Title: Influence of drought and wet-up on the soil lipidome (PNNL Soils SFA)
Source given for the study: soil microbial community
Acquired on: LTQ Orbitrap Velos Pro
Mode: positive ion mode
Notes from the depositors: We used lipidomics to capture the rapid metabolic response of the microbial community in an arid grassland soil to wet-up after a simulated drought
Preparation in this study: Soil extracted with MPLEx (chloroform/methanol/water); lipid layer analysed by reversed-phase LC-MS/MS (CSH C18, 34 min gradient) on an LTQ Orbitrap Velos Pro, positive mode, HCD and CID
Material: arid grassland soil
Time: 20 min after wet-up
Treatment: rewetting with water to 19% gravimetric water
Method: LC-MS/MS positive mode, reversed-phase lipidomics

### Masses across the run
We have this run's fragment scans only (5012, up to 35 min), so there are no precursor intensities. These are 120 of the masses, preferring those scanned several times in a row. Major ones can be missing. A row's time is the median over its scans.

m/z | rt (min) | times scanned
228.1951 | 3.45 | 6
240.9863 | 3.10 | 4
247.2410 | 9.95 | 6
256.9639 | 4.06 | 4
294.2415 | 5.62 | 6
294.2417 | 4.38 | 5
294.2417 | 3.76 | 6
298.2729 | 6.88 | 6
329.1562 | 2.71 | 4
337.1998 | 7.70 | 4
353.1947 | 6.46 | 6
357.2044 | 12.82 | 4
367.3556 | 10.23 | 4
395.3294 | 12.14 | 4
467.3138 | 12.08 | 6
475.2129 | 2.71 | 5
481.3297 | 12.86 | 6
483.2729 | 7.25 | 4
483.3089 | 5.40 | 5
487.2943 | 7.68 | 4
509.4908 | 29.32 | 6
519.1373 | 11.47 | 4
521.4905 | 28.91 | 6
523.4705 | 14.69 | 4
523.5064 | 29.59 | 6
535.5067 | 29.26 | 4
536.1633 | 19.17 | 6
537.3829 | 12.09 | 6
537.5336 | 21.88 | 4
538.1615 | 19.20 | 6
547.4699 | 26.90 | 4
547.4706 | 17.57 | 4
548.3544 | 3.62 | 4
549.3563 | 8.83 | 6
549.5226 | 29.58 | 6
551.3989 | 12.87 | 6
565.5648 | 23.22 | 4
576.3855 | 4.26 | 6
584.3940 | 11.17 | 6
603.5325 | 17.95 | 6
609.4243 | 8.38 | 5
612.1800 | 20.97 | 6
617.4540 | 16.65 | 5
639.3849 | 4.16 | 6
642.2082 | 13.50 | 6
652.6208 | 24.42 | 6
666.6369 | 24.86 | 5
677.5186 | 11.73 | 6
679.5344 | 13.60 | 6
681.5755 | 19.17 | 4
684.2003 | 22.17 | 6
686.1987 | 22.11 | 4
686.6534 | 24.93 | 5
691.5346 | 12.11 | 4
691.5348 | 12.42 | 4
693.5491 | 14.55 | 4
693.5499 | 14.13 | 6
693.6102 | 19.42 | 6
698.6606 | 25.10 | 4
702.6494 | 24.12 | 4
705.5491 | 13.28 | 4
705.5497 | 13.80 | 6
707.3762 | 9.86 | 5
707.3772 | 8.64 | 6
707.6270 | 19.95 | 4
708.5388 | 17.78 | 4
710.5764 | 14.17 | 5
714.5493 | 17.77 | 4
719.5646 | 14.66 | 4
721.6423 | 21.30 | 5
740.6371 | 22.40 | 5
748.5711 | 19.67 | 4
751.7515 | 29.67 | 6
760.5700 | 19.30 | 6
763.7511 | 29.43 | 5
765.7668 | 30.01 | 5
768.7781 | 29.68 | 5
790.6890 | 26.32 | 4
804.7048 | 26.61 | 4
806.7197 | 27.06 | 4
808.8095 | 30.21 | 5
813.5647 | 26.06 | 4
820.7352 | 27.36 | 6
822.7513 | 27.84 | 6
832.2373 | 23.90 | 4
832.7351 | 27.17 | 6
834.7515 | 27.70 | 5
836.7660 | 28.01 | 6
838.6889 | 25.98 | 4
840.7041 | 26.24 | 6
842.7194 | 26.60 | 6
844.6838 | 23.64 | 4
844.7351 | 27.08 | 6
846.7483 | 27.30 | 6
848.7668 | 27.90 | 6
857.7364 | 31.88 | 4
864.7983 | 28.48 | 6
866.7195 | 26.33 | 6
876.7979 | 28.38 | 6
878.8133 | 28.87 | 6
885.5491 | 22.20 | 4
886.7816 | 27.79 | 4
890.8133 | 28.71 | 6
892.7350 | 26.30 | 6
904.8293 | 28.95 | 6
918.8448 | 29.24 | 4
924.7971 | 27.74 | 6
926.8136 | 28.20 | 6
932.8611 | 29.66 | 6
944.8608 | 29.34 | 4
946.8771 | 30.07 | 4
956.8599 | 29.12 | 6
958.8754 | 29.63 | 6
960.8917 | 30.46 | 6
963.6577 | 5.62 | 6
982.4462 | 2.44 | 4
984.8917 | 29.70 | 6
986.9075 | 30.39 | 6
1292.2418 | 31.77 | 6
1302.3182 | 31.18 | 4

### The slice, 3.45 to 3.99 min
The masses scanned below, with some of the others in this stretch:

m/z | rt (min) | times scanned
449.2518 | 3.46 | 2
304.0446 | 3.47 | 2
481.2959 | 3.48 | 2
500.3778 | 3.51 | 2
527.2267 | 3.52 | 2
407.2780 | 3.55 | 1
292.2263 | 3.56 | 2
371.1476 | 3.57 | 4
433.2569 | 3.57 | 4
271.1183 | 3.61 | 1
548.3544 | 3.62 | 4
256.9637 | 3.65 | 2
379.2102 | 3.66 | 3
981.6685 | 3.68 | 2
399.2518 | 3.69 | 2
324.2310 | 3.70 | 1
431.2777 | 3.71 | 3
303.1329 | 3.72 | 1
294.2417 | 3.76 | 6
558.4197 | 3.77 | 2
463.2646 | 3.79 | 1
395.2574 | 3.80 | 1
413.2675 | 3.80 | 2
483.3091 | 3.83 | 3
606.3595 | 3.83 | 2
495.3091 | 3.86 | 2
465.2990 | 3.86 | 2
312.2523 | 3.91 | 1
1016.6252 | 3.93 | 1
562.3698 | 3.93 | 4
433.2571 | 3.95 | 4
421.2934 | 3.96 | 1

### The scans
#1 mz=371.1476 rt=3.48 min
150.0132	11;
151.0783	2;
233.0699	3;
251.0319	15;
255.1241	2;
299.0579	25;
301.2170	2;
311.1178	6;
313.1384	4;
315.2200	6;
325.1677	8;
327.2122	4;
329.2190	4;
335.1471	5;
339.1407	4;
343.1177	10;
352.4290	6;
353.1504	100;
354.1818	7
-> Composition C21H23O6+; not identified further. This scan alone may not settle the call. Much of the strong signal is not assigned to this ion.

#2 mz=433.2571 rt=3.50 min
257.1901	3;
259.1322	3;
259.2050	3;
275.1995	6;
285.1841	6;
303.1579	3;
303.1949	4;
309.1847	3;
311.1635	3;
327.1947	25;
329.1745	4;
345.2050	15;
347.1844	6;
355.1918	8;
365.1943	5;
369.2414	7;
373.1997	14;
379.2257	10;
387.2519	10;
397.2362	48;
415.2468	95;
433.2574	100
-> Composition C25H37O6+; not identified further. Estimated probability 0.99.
Peak formulas, by exact mass:
433.2574 C25H37O6+ precursor
415.2468 C25H35O5+ (loss of H2O)
397.2362 C25H33O4+ (loss of 2 H2O)
387.2519 C24H35O4+ (loss of CH2O2)
379.2257 C25H31O3+ (loss of 3 H2O)
373.1997 C22H29O5+ (loss of C3H8O)
369.2414 C24H33O3+ (loss of CH2O2 + H2O)
365.1943 C20H29O6+ (loss of C5H8)
347.1844 C20H27O5+ (loss of C5H10O)
345.2050 C21H29O4+ (loss of C4H8O2)
327.1947 C21H27O3+ (loss of C4H10O3)
303.1949 C19H27O3+ (loss of C6H10O3)
285.1841 C19H25O2+ (loss of C6H12O4)
275.1995 C18H27O2+ (loss of C7H10O4)

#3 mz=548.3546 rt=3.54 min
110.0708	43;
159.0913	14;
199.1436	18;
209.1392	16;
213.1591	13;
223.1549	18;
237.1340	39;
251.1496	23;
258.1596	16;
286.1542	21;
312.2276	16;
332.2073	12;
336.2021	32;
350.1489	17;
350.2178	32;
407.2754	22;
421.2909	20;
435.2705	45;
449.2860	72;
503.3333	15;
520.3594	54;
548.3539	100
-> Likely formula C27H45N7O5 ([M+H]+, ion C27H46N7O5+). Estimated probability 0.80. Likely class: Carboxylic acids and derivatives.
Peak formulas, by exact mass:
548.3539 C27H46N7O5+ precursor
520.3594 C26H46N7O4+ (loss of CO)
503.3333 C26H43N6O4+ (loss of CH3NO)
449.2860 C22H37N6O4+ (loss of C5H9NO)
435.2705 C21H35N6O4+ (loss of C6H11NO)
421.2909 C21H37N6O3+ (loss of C6H9NO2)
407.2754 C20H35N6O3+ (loss of C7H11NO2)
350.2178 C17H28N5O3+ (loss of C10H18N2O2)
336.2021 C16H26N5O3+
332.2073 C17H26N5O2+
312.2276 C16H30N3O3+
286.1542 C16H20N3O2+
258.1596 C15H20N3O+
251.1496 C12H19N4O2+
237.1340 C11H17N4O2+
223.1549 C11H19N4O+
213.1591 C11H21N2O2+
209.1392 C10H17N4O+
199.1436 C10H19N2O2+
159.0913 C10H11N2+
110.0708 C5H8N3+

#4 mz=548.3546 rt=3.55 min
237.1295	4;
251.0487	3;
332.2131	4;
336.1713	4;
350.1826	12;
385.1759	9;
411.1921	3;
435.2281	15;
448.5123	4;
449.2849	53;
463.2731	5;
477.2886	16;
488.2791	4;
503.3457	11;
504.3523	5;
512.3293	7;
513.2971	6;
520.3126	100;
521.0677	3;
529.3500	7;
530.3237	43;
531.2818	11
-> Tentative composition C27H46N7O5+. This scan alone may not settle the call.

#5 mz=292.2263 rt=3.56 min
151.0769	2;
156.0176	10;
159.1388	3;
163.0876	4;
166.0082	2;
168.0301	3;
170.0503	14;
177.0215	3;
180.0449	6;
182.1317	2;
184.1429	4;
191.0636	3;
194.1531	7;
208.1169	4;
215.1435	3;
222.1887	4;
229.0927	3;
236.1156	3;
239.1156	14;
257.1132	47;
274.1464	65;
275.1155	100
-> Composition C18H30NO2+; not identified further. This scan alone may not settle the call. Much of the strong signal is not assigned to this ion.

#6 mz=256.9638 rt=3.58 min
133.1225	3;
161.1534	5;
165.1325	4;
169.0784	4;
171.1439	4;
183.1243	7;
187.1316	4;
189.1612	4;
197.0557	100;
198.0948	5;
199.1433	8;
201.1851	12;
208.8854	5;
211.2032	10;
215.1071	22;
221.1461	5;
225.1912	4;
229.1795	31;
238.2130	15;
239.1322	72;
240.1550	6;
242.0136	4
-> Reads as inorganic or metal-containing ion. This scan alone may not settle the call. Estimated probability 0.78.

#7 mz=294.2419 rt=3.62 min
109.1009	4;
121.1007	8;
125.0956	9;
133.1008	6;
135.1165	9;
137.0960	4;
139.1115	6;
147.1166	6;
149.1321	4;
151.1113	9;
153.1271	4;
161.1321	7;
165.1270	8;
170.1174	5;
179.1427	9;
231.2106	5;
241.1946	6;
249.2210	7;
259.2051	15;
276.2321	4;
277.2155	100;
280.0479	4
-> Composition C18H32NO2+; not identified further. Estimated probability 1.00.
Peak formulas, by exact mass:
277.2155 C18H29O2+ (loss of NH3)
259.2051 C18H27O+ (loss of H2O + NH3)
249.2210 C17H29O+ (loss of CH3NO)
241.1946 C18H25+ (loss of 2 H2O + NH3)
231.2106 C17H27+ (loss of CH5NO2)
179.1427 C12H19O+ (loss of C6H13NO)
170.1174 C9H16NO2+ (loss of C9H16)
165.1270 C11H17O+ (loss of C7H15NO)
161.1321 C12H17+ (loss of C6H15NO2)
153.1271 C10H17O+ (loss of C8H15NO)
151.1113 C10H15O+ (loss of C8H17NO)
147.1166 C11H15+ (loss of C7H17NO2)
139.1115 C9H15O+ (loss of C9H17NO)
137.0960 C9H13O+ (loss of C9H19NO)
135.1165 C10H15+ (loss of C8H17NO2)
133.1008 C10H13+ (loss of C8H19NO2)
125.0956 C8H13O+ (loss of C10H19NO)
121.1007 C9H13+ (loss of C9H19NO2)

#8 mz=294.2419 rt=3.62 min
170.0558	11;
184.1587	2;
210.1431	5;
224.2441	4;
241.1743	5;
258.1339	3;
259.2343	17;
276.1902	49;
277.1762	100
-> Composition C18H32NO2+; not identified further. This scan alone may not settle the call. Much of the strong signal is not assigned to this ion.

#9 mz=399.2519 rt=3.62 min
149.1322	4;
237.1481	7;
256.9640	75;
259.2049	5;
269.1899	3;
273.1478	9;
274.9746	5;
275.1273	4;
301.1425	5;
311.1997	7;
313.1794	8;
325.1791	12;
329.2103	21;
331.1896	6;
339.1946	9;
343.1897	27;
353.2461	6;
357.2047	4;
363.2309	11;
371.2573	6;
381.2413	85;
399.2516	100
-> Likely formula C25H34O4 ([M+H]+, ion C25H35O4+). Estimated probability 0.75.
Peak formulas, by exact mass:
399.2516 C25H35O4+ precursor
381.2413 C25H33O3+ (loss of H2O)
371.2573 C24H35O3+ (loss of CO)
363.2309 C25H31O2+ (loss of 2 H2O)
357.2047 C22H29O4+ (loss of C3H6)
353.2461 C24H33O2+ (loss of CH2O2)
343.1897 C21H27O4+ (loss of C4H8)
339.1946 C22H27O3+ (loss of C3H8O)
331.1896 C20H27O4+ (loss of C5H8)
329.2103 C21H29O3+ (loss of C4H6O)
325.1791 C21H25O3+ (loss of C4H10O)
313.1794 C20H25O3+ (loss of C5H10O)
311.1997 C21H27O2+ (loss of C4H8O2)
301.1425 C18H21O4+ (loss of C7H14)
275.1273 C16H19O4+ (loss of C9H16)
273.1478 C17H21O3+ (loss of C8H14O)
269.1899 C19H25O+ (loss of C6H10O3)
259.2049 C18H27O+ (loss of C7H8O3)
237.1481 C14H21O3+ (loss of C11H14O)
149.1322 C11H17+
Possible structures for C25H34O4 [M+H]+ (probability):
14% C=C(C)C1CC23C(=O)C(C(=O)C(C)C)=C(O)C(CC=C(C)C)(CC2C1(C)C)C3=O
5% CC(C)=CCC1(CC=C(C)C)C(=O)C(C(=O)C(C)C)=C(O)C2=C1OC(C)(C)C=C2
81% none of these

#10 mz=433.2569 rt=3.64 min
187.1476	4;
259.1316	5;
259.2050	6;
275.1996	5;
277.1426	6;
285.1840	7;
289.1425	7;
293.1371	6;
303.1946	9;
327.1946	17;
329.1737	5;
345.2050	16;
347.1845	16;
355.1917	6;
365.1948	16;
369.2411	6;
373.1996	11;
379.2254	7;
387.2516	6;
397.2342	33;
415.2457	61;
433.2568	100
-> Composition C25H37O6+; not identified further. Estimated probability 0.99.
Peak formulas, by exact mass:
433.2568 C25H37O6+ precursor
415.2457 C25H35O5+ (loss of H2O)
397.2342 C25H33O4+ (loss of 2 H2O)
387.2516 C24H35O4+ (loss of CH2O2)
379.2254 C25H31O3+ (loss of 3 H2O)
373.1996 C22H29O5+ (loss of C3H8O)
369.2411 C24H33O3+ (loss of CH2O2 + H2O)
365.1948 C20H29O6+ (loss of C5H8)
347.1845 C20H27O5+ (loss of C5H10O)
345.2050 C21H29O4+ (loss of C4H8O2)
329.1737 C20H25O4+ (loss of C5H12O2)
327.1946 C21H27O3+ (loss of C4H10O3)
303.1946 C19H27O3+ (loss of C6H10O3)
293.1371 C16H21O5+ (loss of C9H16O)
289.1425 C17H21O4+ (loss of C8H16O2)
285.1840 C19H25O2+ (loss of C6H12O4)
277.1426 C16H21O4+ (loss of C9H16O2)
275.1996 C18H27O2+ (loss of C7H10O4)
259.2050 C18H27O+ (loss of C7H10O5)
259.1316 C16H19O3+ (loss of C9H18O3)
187.1476 C14H19+

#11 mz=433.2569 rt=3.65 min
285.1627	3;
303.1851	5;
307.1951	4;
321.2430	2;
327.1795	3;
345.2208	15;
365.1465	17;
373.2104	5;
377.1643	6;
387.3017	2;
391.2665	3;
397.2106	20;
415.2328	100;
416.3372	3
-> Composition C25H37O6+; not identified further. This scan alone may not settle the call. Much of the strong signal is not assigned to this ion.

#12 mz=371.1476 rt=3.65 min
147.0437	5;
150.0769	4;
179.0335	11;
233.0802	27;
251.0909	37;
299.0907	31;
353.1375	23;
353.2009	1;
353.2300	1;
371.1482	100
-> Composition C21H23O6+; not identified further. Estimated probability 1.00.
Peak formulas, by exact mass:
371.1482 C21H23O6+ precursor
353.1375 C21H21O5+ (loss of H2O)
299.0907 C17H15O5+ (loss of C4H8O)
251.0909 C13H15O5+ (loss of C8H8O)
233.0802 C13H13O4+ (loss of C8H10O2)
179.0335 C9H7O4+ (loss of C12H16O2)
147.0437 C9H7O2+

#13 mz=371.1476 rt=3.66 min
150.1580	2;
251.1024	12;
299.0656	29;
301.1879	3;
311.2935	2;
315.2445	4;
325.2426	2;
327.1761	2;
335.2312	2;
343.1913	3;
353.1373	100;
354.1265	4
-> Likely formula C21H22O6 ([M+H]+, ion C21H23O6+). This scan alone may not settle the call. Estimated probability 0.92.
Peak formulas, by exact mass:
353.1373 C21H21O5+ (loss of H2O)

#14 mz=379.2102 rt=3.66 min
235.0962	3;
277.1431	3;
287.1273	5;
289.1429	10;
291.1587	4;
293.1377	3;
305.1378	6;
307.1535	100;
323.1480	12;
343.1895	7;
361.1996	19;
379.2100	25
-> Composition C21H31O6+; not identified further. Estimated probability 1.00.
Peak formulas, by exact mass:
379.2100 C21H31O6+ precursor
361.1996 C21H29O5+ (loss of H2O)
343.1895 C21H27O4+ (loss of 2 H2O)
323.1480 C17H23O6+ (loss of C4H8)
307.1535 C17H23O5+ (loss of C4H8O)
305.1378 C17H21O5+ (loss of C4H10O)
289.1429 C17H21O4+ (loss of C4H10O2)

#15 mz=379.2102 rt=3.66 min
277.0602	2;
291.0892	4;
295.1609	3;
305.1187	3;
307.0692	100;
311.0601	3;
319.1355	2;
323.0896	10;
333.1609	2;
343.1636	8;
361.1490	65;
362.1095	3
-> Composition C21H31O6+; not identified further. This scan alone may not settle the call. Much of the strong signal is not assigned to this ion.

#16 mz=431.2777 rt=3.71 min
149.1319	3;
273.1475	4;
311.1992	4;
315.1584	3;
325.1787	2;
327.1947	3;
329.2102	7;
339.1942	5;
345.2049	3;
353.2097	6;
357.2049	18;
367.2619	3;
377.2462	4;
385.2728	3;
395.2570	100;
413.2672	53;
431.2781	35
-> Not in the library, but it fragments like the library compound (CC1CC2OC3(OC2C(C)(C)O)C1C1(C)CCC24CC25CCC(O)C(C)(C)C5CC=C4C1(C)C3O) offset by -56.0626 = -C4H8. Ion C26H39O5+, neutral C26H38O5. The formula is firmer than the structure.
Peak formulas, by exact mass:
431.2781 C26H39O5+ precursor
413.2672 C26H37O4+ (loss of H2O)
395.2570 C26H35O3+ (loss of 2 H2O)
377.2462 C26H33O2+ (loss of 3 H2O)
367.2619 C25H35O2+ (loss of CH2O2 + H2O)

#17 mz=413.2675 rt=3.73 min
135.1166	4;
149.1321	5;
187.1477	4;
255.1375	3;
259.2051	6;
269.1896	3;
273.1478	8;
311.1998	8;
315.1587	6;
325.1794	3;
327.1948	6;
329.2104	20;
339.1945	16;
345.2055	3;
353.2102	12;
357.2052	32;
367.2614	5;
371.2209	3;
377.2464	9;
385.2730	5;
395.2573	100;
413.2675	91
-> Composition C26H37O4+; not identified further. Estimated probability 0.99.
Peak formulas, by exact mass:
413.2675 C26H37O4+ precursor
395.2573 C26H35O3+ (loss of H2O)
385.2730 C25H37O3+ (loss of CO)
377.2464 C26H33O2+ (loss of 2 H2O)
367.2614 C25H35O2+ (loss of CH2O2)
357.2052 C22H29O4+ (loss of C4H8)
353.2102 C23H29O3+ (loss of C3H8O)
339.1945 C22H27O3+ (loss of C4H10O)
329.2104 C21H29O3+ (loss of C5H8O)
327.1948 C21H27O3+ (loss of C5H10O)
315.1587 C19H23O4+ (loss of C7H14)
311.1998 C21H27O2+ (loss of C5H10O2)
273.1478 C17H21O3+ (loss of C9H16O)
259.2051 C18H27O+ (loss of C8H10O3)
149.1321 C11H17+

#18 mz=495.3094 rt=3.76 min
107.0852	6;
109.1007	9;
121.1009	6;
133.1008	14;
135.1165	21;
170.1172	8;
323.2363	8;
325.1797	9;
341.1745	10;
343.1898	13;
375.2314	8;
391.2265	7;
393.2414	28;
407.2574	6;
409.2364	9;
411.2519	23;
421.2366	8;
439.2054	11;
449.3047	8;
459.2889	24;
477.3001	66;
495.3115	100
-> Tentative composition C31H43O5+. Another ion of the same compound would help confirm this. Estimated probability 0.75.
Peak formulas, by exact mass:
495.3115 C31H43O5+ precursor
477.3001 C31H41O4+ (loss of H2O)
459.2889 C31H39O3+ (loss of 2 H2O)
449.3047 C30H41O3+ (loss of CH2O2)
421.2366 C27H33O4+ (loss of C4H10O)
411.2519 C26H35O4+ (loss of C5H8O)
409.2364 C26H33O4+ (loss of C5H10O)
407.2574 C27H35O3+ (loss of C4H8O2)
393.2414 C26H33O3+ (loss of C5H10O2)
391.2265 C26H31O3+ (loss of C5H12O2)
375.2314 C26H31O2+ (loss of C5H12O3)
343.1898 C21H27O4+ (loss of C10H16O)
341.1745 C21H25O4+ (loss of C10H18O)
325.1797 C21H25O3+ (loss of C10H18O2)
323.2363 C23H31O+ (loss of C8H12O4)
135.1165 C10H15+
133.1008 C10H13+
121.1009 C9H13+
109.1007 C8H13+
107.0852 C8H11+

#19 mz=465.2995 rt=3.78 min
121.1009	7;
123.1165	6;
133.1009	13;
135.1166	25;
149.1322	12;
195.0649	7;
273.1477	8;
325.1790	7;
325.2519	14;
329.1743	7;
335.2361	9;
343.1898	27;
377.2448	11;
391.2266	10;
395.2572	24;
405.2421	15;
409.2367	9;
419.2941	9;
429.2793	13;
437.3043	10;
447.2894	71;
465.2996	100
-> Composition C30H41O4+; not identified further. Estimated probability 0.92.
Peak formulas, by exact mass:
465.2996 C30H41O4+ precursor
447.2894 C30H39O3+ (loss of H2O)
437.3043 C29H41O3+ (loss of CO)
429.2793 C30H37O2+ (loss of 2 H2O)
419.2941 C29H39O2+ (loss of CH2O2)
409.2367 C26H33O4+ (loss of C4H8)
405.2421 C27H33O3+ (loss of C3H8O)
395.2572 C26H35O3+ (loss of C4H6O)
391.2266 C26H31O3+ (loss of C4H10O)
377.2448 C26H33O2+ (loss of C4H8O2)
343.1898 C21H27O4+ (loss of C9H14)
335.2361 C24H31O+ (loss of C6H10O3)
329.1743 C20H25O4+ (loss of C10H16)
325.2519 C23H33O+ (loss of C7H8O3)
325.1790 C21H25O3+ (loss of C9H16O)
273.1477 C17H21O3+ (loss of C13H20O)
195.0649 C10H11O4+
149.1322 C11H17+
135.1166 C10H15+
133.1009 C10H13+
123.1165 C9H15+
121.1009 C9H13+

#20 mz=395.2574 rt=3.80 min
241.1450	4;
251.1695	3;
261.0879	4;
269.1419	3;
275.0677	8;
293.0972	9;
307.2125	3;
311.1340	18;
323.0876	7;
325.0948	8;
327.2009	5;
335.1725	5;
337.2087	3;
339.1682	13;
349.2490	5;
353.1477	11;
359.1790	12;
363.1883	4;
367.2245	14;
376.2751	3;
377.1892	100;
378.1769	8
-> Tentative composition C26H35O3+. Another ion of the same compound would help confirm this. Much of the strong signal is not assigned to this ion.

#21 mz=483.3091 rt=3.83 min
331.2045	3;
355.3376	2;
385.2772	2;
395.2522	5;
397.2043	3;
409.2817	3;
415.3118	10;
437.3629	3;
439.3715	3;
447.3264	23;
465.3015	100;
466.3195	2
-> Composition C30H43O5+; not identified further. This scan alone may not settle the call.

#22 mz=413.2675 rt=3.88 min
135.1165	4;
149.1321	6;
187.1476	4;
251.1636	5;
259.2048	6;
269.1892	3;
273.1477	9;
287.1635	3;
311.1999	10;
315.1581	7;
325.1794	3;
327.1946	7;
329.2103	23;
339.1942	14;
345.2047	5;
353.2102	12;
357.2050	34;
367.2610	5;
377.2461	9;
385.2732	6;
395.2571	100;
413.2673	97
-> Composition C26H37O4+; not identified further. Estimated probability 0.99.
Peak formulas, by exact mass:
413.2673 C26H37O4+ precursor
395.2571 C26H35O3+ (loss of H2O)
385.2732 C25H37O3+ (loss of CO)
377.2461 C26H33O2+ (loss of 2 H2O)
367.2610 C25H35O2+ (loss of CH2O2)
357.2050 C22H29O4+ (loss of C4H8)
353.2102 C23H29O3+ (loss of C3H8O)
345.2047 C21H29O4+ (loss of C5H8)
339.1942 C22H27O3+ (loss of C4H10O)
329.2103 C21H29O3+ (loss of C5H8O)
327.1946 C21H27O3+ (loss of C5H10O)
315.1581 C19H23O4+ (loss of C7H14)
311.1999 C21H27O2+ (loss of C5H10O2)
273.1477 C17H21O3+ (loss of C9H16O)
259.2048 C18H27O+ (loss of C8H10O3)
251.1636 C15H23O3+ (loss of C11H14O)
187.1476 C14H19+
149.1321 C11H17+

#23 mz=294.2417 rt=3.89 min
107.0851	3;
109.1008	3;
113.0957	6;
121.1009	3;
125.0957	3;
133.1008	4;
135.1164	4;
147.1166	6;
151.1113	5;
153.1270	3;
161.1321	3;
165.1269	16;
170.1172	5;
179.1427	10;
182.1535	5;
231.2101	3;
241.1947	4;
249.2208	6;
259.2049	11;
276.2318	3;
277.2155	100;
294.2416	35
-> Composition C18H32NO2+; not identified further. Estimated probability 1.00.
Peak formulas, by exact mass:
294.2416 C18H32NO2+ precursor
277.2155 C18H29O2+ (loss of NH3)
259.2049 C18H27O+ (loss of H2O + NH3)
249.2208 C17H29O+ (loss of CH3NO)
241.1947 C18H25+ (loss of 2 H2O + NH3)
182.1535 C11H20NO+ (loss of C7H12O)
179.1427 C12H19O+ (loss of C6H13NO)
170.1172 C9H16NO2+ (loss of C9H16)
165.1269 C11H17O+ (loss of C7H15NO)
151.1113 C10H15O+ (loss of C8H17NO)
147.1166 C11H15+ (loss of C7H17NO2)
113.0957 C7H13O+ (loss of C11H19NO)

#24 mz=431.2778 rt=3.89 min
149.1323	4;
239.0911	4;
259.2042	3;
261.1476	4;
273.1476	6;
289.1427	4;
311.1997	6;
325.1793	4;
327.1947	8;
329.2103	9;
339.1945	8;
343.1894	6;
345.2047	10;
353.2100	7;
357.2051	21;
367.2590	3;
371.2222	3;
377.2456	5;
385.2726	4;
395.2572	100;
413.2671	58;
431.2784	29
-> Composition C26H39O5+; not identified further. Estimated probability 1.00.
Peak formulas, by exact mass:
431.2784 C26H39O5+ precursor
413.2671 C26H37O4+ (loss of H2O)
395.2572 C26H35O3+ (loss of 2 H2O)
385.2726 C25H37O3+ (loss of CH2O2)
377.2456 C26H33O2+ (loss of 3 H2O)
357.2051 C22H29O4+ (loss of C4H10O)
353.2100 C23H29O3+
345.2047 C21H29O4+ (loss of C5H10O)
343.1894 C21H27O4+ (loss of C5H12O)
329.2103 C21H29O3+ (loss of C5H10O2)
327.1947 C21H27O3+ (loss of C5H12O2)
311.1997 C21H27O2+ (loss of C5H12O3)
289.1427 C17H21O4+ (loss of C9H18O)
273.1476 C17H21O3+ (loss of C9H18O2)

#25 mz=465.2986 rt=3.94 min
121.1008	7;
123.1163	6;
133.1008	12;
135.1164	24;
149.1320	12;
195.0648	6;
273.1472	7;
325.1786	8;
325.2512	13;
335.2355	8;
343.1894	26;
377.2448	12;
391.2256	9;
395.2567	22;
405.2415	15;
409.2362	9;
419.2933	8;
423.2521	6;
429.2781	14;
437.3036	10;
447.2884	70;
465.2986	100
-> Composition C30H41O4+; not identified further. Estimated probability 0.92.
Peak formulas, by exact mass:
465.2986 C30H41O4+ precursor
447.2884 C30H39O3+ (loss of H2O)
437.3036 C29H41O3+ (loss of CO)
429.2781 C30H37O2+ (loss of 2 H2O)
423.2521 C27H35O4+ (loss of C3H6)
419.2933 C29H39O2+ (loss of CH2O2)
409.2362 C26H33O4+ (loss of C4H8)
405.2415 C27H33O3+ (loss of C3H8O)
395.2567 C26H35O3+ (loss of C4H6O)
391.2256 C26H31O3+ (loss of C4H10O)
377.2448 C26H33O2+ (loss of C4H8O2)
343.1894 C21H27O4+ (loss of C9H14)
335.2355 C24H31O+ (loss of C6H10O3)
325.2512 C23H33O+ (loss of C7H8O3)
325.1786 C21H25O3+ (loss of C9H16O)
273.1472 C17H21O3+ (loss of C13H20O)
195.0648 C10H11O4+
149.1320 C11H17+
135.1164 C10H15+
133.1008 C10H13+
123.1163 C9H15+
121.1008 C9H13+

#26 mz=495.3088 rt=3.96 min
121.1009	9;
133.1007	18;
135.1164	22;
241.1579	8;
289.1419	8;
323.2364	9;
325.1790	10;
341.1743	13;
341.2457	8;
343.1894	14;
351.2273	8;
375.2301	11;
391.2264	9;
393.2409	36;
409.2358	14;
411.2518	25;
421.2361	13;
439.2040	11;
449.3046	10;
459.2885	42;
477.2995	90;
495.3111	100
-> Tentative composition C31H43O5+. Another ion of the same compound would help confirm this. Estimated probability 0.75.
Peak formulas, by exact mass:
495.3111 C31H43O5+ precursor
477.2995 C31H41O4+ (loss of H2O)
459.2885 C31H39O3+ (loss of 2 H2O)
449.3046 C30H41O3+ (loss of CH2O2)
421.2361 C27H33O4+ (loss of C4H10O)
411.2518 C26H35O4+ (loss of C5H8O)
409.2358 C26H33O4+ (loss of C5H10O)
393.2409 C26H33O3+ (loss of C5H10O2)
391.2264 C26H31O3+ (loss of C5H12O2)
375.2301 C26H31O2+ (loss of C5H12O3)
343.1894 C21H27O4+ (loss of C10H16O)
341.2457 C23H33O2+ (loss of C8H10O3)
341.1743 C21H25O4+ (loss of C10H18O)
325.1790 C21H25O3+ (loss of C10H18O2)
323.2364 C23H31O+ (loss of C8H12O4)
289.1419 C17H21O4+
241.1579 C17H21O+
135.1164 C10H15+
133.1007 C10H13+
121.1009 C9H13+

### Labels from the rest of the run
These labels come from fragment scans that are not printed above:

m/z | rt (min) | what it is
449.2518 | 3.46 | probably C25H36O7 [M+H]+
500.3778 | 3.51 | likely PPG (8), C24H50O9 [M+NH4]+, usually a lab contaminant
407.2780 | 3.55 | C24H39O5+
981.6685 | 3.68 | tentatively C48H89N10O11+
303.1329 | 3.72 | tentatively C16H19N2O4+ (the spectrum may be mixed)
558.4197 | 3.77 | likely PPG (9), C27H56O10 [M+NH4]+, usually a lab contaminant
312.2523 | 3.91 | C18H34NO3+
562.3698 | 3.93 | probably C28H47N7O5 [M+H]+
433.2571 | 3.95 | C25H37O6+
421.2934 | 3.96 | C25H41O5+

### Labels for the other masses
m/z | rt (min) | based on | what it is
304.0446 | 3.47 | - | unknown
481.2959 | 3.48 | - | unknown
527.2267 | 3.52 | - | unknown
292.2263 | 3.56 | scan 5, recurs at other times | probably C18H30NO2+ (the spectrum may be mixed) (perhaps background, or a peak's tail)
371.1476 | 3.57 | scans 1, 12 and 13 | probably C21H22O6 [M+H]+
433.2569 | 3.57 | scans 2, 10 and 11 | C25H37O6+
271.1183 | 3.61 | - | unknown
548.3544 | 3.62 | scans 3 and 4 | probably C27H45N7O5 [M+H]+
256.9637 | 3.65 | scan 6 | probably an inorganic or metal-containing ion
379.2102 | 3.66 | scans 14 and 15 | C21H31O6+
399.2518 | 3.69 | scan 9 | probably C25H34O4 [M+H]+
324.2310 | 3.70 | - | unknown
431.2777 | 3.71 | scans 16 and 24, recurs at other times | C26H39O5+ (perhaps background, or a peak's tail)
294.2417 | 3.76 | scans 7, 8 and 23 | C18H32NO2+
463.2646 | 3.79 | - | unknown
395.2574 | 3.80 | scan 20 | tentatively C26H35O3+ (the spectrum may be mixed)
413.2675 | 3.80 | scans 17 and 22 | C26H37O4+
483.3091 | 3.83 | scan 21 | probably C30H43O5+
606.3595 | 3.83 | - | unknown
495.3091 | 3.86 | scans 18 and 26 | tentatively C31H43O5+
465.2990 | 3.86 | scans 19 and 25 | C30H41O4+
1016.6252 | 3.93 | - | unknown